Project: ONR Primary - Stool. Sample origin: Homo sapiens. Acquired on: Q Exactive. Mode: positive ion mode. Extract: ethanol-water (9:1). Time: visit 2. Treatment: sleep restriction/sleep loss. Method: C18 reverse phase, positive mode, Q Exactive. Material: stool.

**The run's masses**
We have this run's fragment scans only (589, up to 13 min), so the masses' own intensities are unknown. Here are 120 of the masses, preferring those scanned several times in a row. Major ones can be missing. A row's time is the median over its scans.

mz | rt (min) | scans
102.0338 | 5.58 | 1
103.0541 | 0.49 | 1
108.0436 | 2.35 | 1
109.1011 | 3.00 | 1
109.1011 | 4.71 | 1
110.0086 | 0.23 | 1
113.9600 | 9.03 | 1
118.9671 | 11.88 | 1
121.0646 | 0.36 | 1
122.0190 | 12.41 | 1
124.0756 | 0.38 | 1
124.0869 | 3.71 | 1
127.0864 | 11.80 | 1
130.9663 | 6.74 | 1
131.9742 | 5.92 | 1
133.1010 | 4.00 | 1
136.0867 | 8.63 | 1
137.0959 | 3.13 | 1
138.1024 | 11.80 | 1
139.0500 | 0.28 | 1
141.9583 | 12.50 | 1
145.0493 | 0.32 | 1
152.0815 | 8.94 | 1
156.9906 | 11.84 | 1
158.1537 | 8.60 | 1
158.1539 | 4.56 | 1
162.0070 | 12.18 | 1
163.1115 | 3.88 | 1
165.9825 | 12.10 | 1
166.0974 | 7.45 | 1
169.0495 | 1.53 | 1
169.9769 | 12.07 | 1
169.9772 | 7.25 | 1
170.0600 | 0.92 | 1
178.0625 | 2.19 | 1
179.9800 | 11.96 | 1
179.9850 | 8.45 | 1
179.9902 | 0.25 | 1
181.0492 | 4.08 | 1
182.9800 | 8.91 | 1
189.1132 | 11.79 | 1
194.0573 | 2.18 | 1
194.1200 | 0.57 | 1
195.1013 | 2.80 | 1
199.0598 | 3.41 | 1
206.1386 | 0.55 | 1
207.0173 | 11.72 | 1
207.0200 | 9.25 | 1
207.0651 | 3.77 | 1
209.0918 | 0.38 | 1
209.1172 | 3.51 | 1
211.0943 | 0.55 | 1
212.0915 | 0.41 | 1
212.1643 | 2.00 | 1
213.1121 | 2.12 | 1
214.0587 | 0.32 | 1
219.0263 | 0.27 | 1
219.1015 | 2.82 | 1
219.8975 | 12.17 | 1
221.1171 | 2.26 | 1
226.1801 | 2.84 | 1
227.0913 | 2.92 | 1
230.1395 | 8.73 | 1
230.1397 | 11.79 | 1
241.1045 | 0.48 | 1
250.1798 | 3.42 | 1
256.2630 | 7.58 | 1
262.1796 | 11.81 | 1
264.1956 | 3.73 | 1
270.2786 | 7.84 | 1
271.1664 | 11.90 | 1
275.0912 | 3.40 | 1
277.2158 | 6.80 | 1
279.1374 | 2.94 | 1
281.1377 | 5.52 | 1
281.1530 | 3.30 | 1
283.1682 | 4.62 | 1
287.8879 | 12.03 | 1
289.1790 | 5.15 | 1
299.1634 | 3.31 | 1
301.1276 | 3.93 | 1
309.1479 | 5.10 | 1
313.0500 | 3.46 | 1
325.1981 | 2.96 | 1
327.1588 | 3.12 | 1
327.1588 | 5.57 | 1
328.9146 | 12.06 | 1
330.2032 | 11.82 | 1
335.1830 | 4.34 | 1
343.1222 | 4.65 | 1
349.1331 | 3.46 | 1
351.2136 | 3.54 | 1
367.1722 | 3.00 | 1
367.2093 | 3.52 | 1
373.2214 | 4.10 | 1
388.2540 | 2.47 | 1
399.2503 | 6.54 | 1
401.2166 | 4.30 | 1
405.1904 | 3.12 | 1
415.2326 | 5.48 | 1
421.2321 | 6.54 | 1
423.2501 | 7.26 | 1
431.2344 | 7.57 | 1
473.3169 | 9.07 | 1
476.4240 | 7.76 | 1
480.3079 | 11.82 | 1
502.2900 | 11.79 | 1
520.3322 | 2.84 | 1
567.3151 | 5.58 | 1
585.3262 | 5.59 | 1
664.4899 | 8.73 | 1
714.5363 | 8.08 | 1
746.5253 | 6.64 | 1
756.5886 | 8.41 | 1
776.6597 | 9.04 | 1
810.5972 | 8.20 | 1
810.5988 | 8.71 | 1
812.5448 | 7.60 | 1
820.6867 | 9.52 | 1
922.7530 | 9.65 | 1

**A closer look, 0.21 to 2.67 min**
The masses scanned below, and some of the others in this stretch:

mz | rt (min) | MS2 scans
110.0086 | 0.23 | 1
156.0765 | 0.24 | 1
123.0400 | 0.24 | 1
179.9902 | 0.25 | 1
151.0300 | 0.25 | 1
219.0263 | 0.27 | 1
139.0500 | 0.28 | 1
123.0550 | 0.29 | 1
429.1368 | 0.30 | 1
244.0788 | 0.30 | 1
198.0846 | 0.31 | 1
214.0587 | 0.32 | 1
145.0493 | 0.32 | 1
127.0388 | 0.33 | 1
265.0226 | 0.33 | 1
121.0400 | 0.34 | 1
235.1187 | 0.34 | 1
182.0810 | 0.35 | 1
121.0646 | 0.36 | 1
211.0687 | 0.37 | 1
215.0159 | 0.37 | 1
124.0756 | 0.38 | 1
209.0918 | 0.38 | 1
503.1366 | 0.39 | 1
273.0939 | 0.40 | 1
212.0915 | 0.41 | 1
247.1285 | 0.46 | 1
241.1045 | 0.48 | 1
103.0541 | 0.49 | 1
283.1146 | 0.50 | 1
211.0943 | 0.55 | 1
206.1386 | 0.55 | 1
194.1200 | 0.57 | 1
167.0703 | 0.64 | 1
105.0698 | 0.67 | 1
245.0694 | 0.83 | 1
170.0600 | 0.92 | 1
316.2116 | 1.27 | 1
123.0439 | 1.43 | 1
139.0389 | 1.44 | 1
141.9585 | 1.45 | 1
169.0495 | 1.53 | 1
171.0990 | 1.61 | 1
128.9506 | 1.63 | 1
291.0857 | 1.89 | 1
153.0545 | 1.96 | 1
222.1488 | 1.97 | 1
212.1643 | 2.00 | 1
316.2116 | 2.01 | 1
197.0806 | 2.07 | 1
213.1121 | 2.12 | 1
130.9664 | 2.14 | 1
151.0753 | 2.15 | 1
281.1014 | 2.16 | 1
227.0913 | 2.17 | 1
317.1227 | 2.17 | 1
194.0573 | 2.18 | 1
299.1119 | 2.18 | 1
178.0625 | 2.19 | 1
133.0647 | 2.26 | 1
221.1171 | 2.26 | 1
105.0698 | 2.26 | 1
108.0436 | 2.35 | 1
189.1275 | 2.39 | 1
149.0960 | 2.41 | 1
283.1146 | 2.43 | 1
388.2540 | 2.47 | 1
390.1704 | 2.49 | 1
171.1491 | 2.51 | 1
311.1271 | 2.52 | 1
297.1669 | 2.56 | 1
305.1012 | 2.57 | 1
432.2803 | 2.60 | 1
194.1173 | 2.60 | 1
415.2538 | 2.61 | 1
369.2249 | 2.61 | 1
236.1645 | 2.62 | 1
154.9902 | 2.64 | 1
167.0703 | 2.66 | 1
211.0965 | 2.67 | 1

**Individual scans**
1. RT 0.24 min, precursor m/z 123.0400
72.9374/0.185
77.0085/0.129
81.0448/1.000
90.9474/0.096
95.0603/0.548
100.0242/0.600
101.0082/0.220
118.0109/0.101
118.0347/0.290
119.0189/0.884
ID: Probably not a sample metabolite as such: magnesium adduct ion, MgC4H7N2O+. This scan alone may not settle the call.

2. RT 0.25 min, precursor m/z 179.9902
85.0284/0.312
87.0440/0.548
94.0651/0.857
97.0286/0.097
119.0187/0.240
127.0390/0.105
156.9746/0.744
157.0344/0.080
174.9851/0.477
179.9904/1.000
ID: Formula: undetermined. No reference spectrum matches.

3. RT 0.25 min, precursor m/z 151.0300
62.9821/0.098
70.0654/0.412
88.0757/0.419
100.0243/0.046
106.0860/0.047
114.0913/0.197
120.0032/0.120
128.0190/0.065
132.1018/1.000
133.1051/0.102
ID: Formula: undetermined. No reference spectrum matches.

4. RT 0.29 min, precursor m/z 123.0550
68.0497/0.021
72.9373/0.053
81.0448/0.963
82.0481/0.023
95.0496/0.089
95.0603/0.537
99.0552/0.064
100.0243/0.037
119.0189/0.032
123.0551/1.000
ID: Likely imidazole propionate, O=C(O)CCc1c[nH]cn1 (C6H8N2O2, [M+H-H2O]+). Likely class: Azoles.
Peaks: 81.0448 = C4H5N2+; 95.0603 = C5H7N2+; 123.0551 = C6H7N2O+ (precursor)
Structure candidates for C6H8N2O2 [M+H-H2O]+, most likely first: imidazole propionate, O=C(O)CCc1c[nH]cn1 0.80; not listed 0.20

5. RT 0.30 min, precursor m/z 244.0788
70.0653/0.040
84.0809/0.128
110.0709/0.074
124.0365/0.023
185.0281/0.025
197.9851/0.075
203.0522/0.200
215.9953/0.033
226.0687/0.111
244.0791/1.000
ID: Ion C8H15NNaO6+, likely [M+Na]+ of C8H15NO6; structure open. Likely class: Organooxygen compounds. This scan alone may not settle the call.
Peaks: 70.0653 = C4H8N+; 84.0809 = C5H10N+; 124.0365 = C4H7NNaO2+; 203.0522 = C6H12NaO6+; 226.0687 = C8H13NNaO5+; 244.0791 = C8H15NNaO6+ (precursor)
Structure candidates for C8H15NO6 [M+Na]+, most likely first: N-acetylglucosamine, CC(=O)NC1C(O)OC(CO)C(O)C1O 0.24; N-Acetyl-D-Mannosamine, CC(=O)NC(C=O)C(O)C(O)C(O)CO 0.10; not listed 0.66

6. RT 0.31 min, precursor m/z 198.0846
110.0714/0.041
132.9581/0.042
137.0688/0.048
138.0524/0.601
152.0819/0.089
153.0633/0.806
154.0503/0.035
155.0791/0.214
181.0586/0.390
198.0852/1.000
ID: [M+Na]+, C6H13N3O3, C(N)(CCCNC(N)=O)C(=O)O, Citrulline [level 2]. Compound class: Carboxylic acids and derivatives.
Peaks: 137.0688 = C5H10N2NaO+; 138.0524 = C5H9NNaO2+; 153.0633 = C5H10N2NaO2+; 155.0791 = C5H12N2NaO2+; 181.0586 = C6H10N2NaO3+; 198.0852 = C6H13N3NaO3+ (precursor)

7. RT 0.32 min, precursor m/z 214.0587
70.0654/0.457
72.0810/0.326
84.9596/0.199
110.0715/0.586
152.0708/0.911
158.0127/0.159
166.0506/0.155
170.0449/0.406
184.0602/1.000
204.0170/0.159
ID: Elutes with scan 6, and the two masses fit one molecule, C6H13N3O3, as [M+Na]+ there and [M+K]+ here. The ion is then C6H13KN3O3+.

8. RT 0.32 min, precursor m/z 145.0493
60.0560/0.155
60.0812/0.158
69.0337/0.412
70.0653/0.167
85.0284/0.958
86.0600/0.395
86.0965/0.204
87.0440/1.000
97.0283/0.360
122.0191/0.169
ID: Losses from the precursor: C2H4O2 to 85.0284. Low-mass fragments fit 97.0283 C5H5O2+, 87.0440 C4H7O2+, 85.0284 C4H5O2+, 69.0337 C4H5O+. Commonly read as 85.0284 (the acylcarnitine marker), though other structures fit. Formula: undetermined. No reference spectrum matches.

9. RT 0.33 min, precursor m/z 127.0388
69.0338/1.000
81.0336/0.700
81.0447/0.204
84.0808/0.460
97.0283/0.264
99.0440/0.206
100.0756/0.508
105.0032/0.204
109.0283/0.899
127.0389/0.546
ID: Losses from the precursor: H2O to 109.0283, CO to 99.0440, CH2O to 97.0283, CH2O2 to 81.0336. Low-mass fragments fit 109.0283 C6H5O2+, 99.0440 C5H7O2+, 97.0283 C5H5O2+, 81.0447 C4H5N2+, 81.0336 C5H5O+, 69.0338 C4H5O+. Formula: undetermined. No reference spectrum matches.

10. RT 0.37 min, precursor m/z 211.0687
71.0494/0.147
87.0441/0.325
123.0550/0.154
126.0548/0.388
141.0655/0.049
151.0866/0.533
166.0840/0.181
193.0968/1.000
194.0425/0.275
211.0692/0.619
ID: The ion is C7H12N2NaO4+. This scan alone may not settle the call.

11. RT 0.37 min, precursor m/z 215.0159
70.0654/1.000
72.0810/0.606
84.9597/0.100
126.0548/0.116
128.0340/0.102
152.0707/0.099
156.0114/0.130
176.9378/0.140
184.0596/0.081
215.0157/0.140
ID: Formula: undetermined. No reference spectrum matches.

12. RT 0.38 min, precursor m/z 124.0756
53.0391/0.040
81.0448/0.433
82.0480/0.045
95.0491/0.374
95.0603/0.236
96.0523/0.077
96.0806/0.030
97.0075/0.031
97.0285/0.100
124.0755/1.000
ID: Tentative composition C7H10NO+.

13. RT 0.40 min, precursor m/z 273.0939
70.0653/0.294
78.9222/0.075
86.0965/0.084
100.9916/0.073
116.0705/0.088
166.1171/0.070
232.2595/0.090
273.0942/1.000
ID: Low-mass fragments fit 116.0705 C5H10NO2+, 86.0965 C5H12N+, 70.0653 C4H8N+. Commonly read as 86.0965 (leucine or isoleucine immonium), 70.0653 (proline immonium), though other structures fit. Formula: undetermined. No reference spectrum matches.

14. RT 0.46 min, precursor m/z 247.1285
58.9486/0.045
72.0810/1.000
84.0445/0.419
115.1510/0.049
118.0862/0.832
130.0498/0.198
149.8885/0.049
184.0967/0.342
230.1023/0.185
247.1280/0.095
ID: Likely gamma-glutamylvaline, CC(C)C(NC(=O)CCC(N)C(=O)O)C(=O)O (C10H18N2O5, [M+H]+). Likely class: Carboxylic acids and derivatives.
Peaks: 72.0810 = C4H10N+ valine immonium; 84.0445 = C4H6NO+; 118.0862 = C5H12NO2+ (piece *NC(C(=O)O)C(C)C); 130.0498 = C5H8NO3+ (piece *C(=O)CCC(N)C(=O)O); 184.0967 = C9H14NO3+; 230.1023 = C10H16NO5+; 247.1280 = C10H19N2O5+ (precursor)
Structure candidates for C10H18N2O5 [M+H]+, most likely first: gamma-glutamylvaline, CC(C)C(NC(=O)CCC(N)C(=O)O)C(=O)O 0.71; 2-amino-5-[[(1S)-1-carboxybutyl]amino]-5-oxopentanoic acid, CCCC(NC(=O)CCC(N)C(=O)O)C(=O)O 0.04; not listed 0.25

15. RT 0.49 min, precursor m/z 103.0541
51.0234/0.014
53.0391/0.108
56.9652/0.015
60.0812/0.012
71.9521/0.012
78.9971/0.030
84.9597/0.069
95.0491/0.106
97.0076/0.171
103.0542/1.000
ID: The ion is C8H7+. This scan alone may not settle the call.

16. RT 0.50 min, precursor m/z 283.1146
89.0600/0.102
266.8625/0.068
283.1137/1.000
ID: Ion C12H20NaO6+, likely [M+Na]+ of C12H20O6; structure open. Another ion of the same compound would help confirm this.
Peaks: 89.0600 = C4H9O2+; 283.1137 = C12H20NaO6+ (precursor)

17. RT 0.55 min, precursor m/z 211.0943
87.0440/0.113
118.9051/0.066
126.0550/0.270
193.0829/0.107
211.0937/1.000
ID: Tentative composition C9H16NaO4+. Another ion of the same compound would help confirm this.

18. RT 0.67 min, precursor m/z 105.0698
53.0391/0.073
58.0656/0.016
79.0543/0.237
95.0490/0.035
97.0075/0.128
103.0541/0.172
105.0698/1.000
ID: The ion is C8H9+.

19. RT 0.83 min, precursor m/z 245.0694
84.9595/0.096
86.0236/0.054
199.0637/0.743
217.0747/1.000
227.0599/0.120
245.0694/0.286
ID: Likely metal adduct ion. This scan alone may not settle the call.

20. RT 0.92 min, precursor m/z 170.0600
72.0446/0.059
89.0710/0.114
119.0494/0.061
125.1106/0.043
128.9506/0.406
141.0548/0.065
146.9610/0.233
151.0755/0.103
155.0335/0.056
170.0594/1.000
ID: The ion is C11H8NO+.

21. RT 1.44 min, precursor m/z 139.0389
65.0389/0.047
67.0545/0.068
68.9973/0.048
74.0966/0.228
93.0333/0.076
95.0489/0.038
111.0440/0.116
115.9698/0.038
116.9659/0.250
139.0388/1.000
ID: The ion is C7H7O3+.

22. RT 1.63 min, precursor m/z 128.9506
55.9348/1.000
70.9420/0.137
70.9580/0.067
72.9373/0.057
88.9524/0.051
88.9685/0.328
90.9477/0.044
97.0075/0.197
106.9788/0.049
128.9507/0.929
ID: Likely inorganic or metal-containing ion.

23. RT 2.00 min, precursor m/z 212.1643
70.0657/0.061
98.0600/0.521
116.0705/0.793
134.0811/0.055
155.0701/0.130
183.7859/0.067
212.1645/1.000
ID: Ion C12H22NO2+, likely [M+H]+ of C12H21NO2; structure open.
Peaks: 70.0657 = C4H8N+; 98.0600 = C5H8NO+; 116.0705 = C5H10NO2+; 212.1645 = C12H22NO2+ (precursor)
Structure candidates for C12H21NO2 [M+H]+, most likely first: 4-[2-(cyclohexen-1-yl)ethylamino]butanoic acid, O=C(O)CCCNCCC1=CCCCC1 0.14; not listed 0.86

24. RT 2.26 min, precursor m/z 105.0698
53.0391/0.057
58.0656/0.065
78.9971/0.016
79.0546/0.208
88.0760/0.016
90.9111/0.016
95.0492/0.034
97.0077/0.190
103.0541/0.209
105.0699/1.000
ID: The ion is C8H9+.

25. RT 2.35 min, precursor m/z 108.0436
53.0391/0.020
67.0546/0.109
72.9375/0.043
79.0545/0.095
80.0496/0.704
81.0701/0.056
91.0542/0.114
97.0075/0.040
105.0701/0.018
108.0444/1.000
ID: Losses from the precursor: CO to 80.0496. Low-mass fragments fit 80.0496 C5H6N+. Formula: undetermined. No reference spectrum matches.

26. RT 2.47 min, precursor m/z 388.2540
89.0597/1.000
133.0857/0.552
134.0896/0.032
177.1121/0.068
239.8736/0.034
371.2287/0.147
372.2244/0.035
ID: Likely Octaethylene glycol, OCCOCCOCCOCCOCCOCCOCCOCCO (C16H34O9, [M+NH4]+). Likely class: Organooxygen compounds.
Peaks: 89.0597 = C4H9O2+ (piece *CCOCCO); 133.0857 = C6H13O3+ (piece *CCOCCOCCO); 177.1121 = C8H17O4+ (piece *CCOCCOCCOCCO)
Structure candidates for C16H34O9 [M+NH4]+, most likely first: Octaethylene glycol, OCCOCCOCCOCCOCCOCCOCCOCCO 0.89; not listed 0.11

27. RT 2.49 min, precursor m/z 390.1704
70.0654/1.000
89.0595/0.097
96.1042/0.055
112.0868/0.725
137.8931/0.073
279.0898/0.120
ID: Low-mass fragments fit 112.0868 C5H10N3+, 89.0595 C4H9O2+, 70.0654 C4H8N+. Commonly read as 70.0654 (proline immonium), though other structures fit. Candidate ion formulas, none certain: C17H24N7O2S+ 0.12. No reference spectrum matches.

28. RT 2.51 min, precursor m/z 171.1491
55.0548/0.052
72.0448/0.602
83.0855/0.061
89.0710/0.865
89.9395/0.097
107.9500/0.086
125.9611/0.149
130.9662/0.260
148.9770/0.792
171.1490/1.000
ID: Tentatively 3-Cyclohexyl-1,1-dimethylurea, CN(C)C(=O)NC1CCCCC1 (C9H18N2O, [M+H]+).
Peaks: 55.0548 = C4H7+; 72.0448 = C3H6NO+; 83.0855 = C6H11+; 89.0710 = C3H9N2O+; 171.1490 = C9H19N2O+ (precursor)
Structure candidates for C9H18N2O [M+H]+, most likely first: 3-Cyclohexyl-1,1-dimethylurea, CN(C)C(=O)NC1CCCCC1 0.60; not listed 0.40

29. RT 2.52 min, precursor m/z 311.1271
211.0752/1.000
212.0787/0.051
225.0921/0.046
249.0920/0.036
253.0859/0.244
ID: Ion C19H19O4+, likely [M+H]+ of C19H18O4; structure open.
Peaks: 211.0752 = C14H11O2+; 253.0859 = C16H13O3+
Structure candidates for C19H18O4 [M+H]+, most likely first: O=C1CCc2ccc(O)c(c2)-c2cc(ccc2O)CCC(=O)C1 (in silico) 0.11; O=C1C=CC(O)Cc2ccc(O)c(c2)-c2cc(ccc2O)CC1 0.06; not listed 0.83

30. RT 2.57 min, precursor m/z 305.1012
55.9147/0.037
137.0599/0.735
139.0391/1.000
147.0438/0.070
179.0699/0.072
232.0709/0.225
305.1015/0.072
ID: Ion C16H17O6+, likely [M+H]+ of C16H16O6; structure open. Likely class: Flavonoids. This scan alone may not settle the call.
Peaks: 137.0599 = C8H9O2+; 139.0391 = C7H7O3+; 147.0438 = C9H7O2+; 179.0699 = C10H11O3+; 305.1015 = C16H17O6+ (precursor)
Structure candidates for C16H16O6 [M+H]+, most likely first: Symplocosidin, COc1cc(C2Oc3cc(O)cc(O)c3CC2O)ccc1O 0.46; 4'-O-Methylcatechin, COc1ccc(C2Oc3cc(O)cc(O)c3CC2O)cc1O 0.08; not listed 0.46

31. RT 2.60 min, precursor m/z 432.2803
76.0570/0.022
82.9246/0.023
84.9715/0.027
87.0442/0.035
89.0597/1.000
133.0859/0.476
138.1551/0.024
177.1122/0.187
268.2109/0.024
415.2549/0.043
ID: Likely Nonaethylene glycol, OCCOCCOCCOCCOCCOCCOCCOCCOCCO (C18H38O10, [M+NH4]+). Likely class: Organooxygen compounds.
Peaks: 89.0597 = C4H9O2+ (piece *CCOCCO); 133.0859 = C6H13O3+ (piece *CCOCCOCCO); 177.1122 = C8H17O4+ (piece *CCOCCOCCOCCO)
Structure candidates for C18H38O10 [M+NH4]+, most likely first: Nonaethylene glycol, OCCOCCOCCOCCOCCOCCOCCOCCOCCO 0.87; not listed 0.13

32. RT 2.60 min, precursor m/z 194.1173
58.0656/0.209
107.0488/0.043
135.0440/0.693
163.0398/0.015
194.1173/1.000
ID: Ion C11H16NO2+, likely [M]+ of C11H16NO2; structure open.
Peaks: 58.0656 = C3H8N+; 107.0488 = C7H7O+; 135.0440 = C8H7O2+; 194.1173 = C11H16NO2+ (precursor)
Structure candidates for C11H16NO2 [M]+, most likely first: (4-carboxyphenyl)methyl-trimethylazanium, C[N+](C)(C)Cc1ccc(C(=O)O)cc1 0.54; (3-carboxyphenyl)methyl-trimethylazanium, C[N+](C)(C)Cc1cccc(C(=O)O)c1 0.06; not listed 0.40

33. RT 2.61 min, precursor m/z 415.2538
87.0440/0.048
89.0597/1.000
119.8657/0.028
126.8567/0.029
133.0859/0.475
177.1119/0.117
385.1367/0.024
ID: Comes out with scan 31, and the two masses fit one molecule, C18H38O10, as [M+NH4]+ there and [M+H]+ here. Nonaethylene glycol, OCCOCCOCCOCCOCCOCCOCCOCCOCCO; C18H38O10, [M+H]+. No standard was run. Likely class: Organooxygen compounds.
Peaks: 87.0440 = C4H7O2+; 89.0597 = C4H9O2+ (piece *CCOCCO); 133.0859 = C6H13O3+ (piece *CCOCCOCCO); 177.1119 = C8H17O4+ (piece *CCOCCOCCOCCO)
Structure candidates for C18H38O10 [M+H]+, most likely first: Nonaethylene glycol, OCCOCCOCCOCCOCCOCCOCCOCCOCCO 0.92; not listed 0.08

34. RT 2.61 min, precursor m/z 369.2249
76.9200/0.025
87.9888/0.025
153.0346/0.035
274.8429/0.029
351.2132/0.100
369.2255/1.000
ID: Tentative composition C18H34NaO6+. This scan alone may not settle the call.

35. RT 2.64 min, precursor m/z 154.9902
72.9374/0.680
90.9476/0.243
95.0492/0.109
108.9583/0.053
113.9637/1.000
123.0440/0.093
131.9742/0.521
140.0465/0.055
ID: Likely inorganic or metal-containing ion.

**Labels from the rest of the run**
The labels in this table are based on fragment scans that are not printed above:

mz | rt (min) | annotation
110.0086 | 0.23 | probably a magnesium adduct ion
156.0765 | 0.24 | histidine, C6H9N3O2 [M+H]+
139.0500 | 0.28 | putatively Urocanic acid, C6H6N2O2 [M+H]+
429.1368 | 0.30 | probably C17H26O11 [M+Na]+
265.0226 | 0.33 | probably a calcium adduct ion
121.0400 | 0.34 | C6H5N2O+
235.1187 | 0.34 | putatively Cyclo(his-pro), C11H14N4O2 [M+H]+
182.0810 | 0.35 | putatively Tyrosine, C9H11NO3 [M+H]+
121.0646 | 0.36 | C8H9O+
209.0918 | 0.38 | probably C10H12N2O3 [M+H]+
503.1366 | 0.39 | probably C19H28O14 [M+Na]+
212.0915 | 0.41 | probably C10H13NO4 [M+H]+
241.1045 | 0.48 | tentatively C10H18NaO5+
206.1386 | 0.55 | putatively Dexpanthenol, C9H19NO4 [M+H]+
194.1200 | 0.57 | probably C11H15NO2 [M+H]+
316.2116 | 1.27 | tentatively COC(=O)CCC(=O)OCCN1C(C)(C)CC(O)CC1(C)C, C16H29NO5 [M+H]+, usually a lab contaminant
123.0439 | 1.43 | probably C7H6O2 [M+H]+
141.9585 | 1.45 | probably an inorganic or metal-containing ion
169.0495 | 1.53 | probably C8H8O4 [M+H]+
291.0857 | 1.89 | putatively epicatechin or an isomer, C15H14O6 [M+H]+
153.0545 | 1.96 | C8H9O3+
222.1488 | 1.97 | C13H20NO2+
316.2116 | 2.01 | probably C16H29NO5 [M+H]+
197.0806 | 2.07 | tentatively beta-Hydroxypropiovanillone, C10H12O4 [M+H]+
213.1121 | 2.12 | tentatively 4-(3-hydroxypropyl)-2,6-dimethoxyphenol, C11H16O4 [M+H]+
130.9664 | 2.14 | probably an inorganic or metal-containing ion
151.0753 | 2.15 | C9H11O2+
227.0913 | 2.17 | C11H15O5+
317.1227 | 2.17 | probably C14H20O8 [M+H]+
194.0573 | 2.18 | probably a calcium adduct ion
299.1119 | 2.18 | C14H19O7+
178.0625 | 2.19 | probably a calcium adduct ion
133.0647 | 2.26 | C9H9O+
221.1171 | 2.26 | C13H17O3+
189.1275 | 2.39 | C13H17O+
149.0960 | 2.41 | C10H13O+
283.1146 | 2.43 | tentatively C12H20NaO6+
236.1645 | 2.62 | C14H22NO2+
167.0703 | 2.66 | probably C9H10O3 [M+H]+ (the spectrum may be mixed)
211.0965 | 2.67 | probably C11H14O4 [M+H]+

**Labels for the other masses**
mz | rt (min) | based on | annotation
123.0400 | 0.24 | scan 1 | probably a magnesium adduct ion
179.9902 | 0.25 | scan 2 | no label
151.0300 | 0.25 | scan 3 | no label
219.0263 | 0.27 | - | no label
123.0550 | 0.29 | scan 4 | likely imidazole propionate, C6H8N2O2 [M+H-H2O]+
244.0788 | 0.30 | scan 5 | probably C8H15NO6 [M+Na]+
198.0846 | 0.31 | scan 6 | putatively Citrulline, C6H13N3O3 [M+Na]+
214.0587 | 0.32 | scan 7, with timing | probably [M+K]+ of the molecule that gives 198.0846 (putatively Citrulline)
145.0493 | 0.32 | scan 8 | no label
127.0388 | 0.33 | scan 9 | no label
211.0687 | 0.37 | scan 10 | probably C7H12N2NaO4+
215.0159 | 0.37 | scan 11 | no label
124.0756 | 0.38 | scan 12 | tentatively C7H10NO+
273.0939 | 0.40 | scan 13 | no label
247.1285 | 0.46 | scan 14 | likely gamma-glutamylvaline, C10H18N2O5 [M+H]+
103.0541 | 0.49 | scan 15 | probably C8H7+
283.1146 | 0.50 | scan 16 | probably C12H20O6 [M+Na]+
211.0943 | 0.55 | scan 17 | tentatively C9H16NaO4+
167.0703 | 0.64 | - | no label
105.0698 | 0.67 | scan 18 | probably C8H9+
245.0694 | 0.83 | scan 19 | probably a metal adduct ion
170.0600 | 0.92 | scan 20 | probably C11H8NO+
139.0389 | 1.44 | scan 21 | probably C7H7O3+
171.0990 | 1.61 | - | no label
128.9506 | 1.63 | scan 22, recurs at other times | probably an inorganic or metal-containing ion (perhaps background, or a peak's tail)
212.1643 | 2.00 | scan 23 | probably C12H21NO2 [M+H]+
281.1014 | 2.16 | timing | probably [M+H-2H2O]+ of the molecule that gives 317.1227 (C14H20O8)
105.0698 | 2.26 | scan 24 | probably C8H9+
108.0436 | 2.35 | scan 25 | no label
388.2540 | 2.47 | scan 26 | likely Octaethylene glycol, C16H34O9 [M+NH4]+, usually a lab contaminant
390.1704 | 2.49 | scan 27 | no label
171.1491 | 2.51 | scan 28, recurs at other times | tentatively 3-Cyclohexyl-1,1-dimethylurea, C9H18N2O [M+H]+ (perhaps background, or a peak's tail)
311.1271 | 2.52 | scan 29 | probably C19H18O4 [M+H]+
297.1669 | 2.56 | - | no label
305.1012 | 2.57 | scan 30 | probably C16H16O6 [M+H]+
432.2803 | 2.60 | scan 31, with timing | probably [M+NH4]+ of the molecule that gives 415.2538 (Nonaethylene glycol), usually a lab contaminant
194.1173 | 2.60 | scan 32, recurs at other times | probably C11H16NO2 [M]+ (perhaps background, or a peak's tail)
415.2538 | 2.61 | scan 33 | Nonaethylene glycol, C18H38O10 [M+H]+, usually a lab contaminant
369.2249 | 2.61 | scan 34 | tentatively C18H34NaO6+
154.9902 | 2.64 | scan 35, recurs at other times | probably an inorganic or metal-containing ion (perhaps background, or a peak's tail)

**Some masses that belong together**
- At 0.31 min, 2 masses probably come from one molecule, putatively Citrulline (C6H13N3O3): 198.0846 [M+Na]+ and 214.0587 [M+K]+.
- At 2.17 min, 2 masses probably come from one molecule, C14H20O8: 317.1227 [M+H]+ and 281.1014 [M+H-2H2O]+.
- At 2.61 min, 2 masses probably come from one molecule, Nonaethylene glycol (C18H38O10), usually a lab contaminant: 415.2538 [M+H]+ and 432.2803 [M+NH4]+.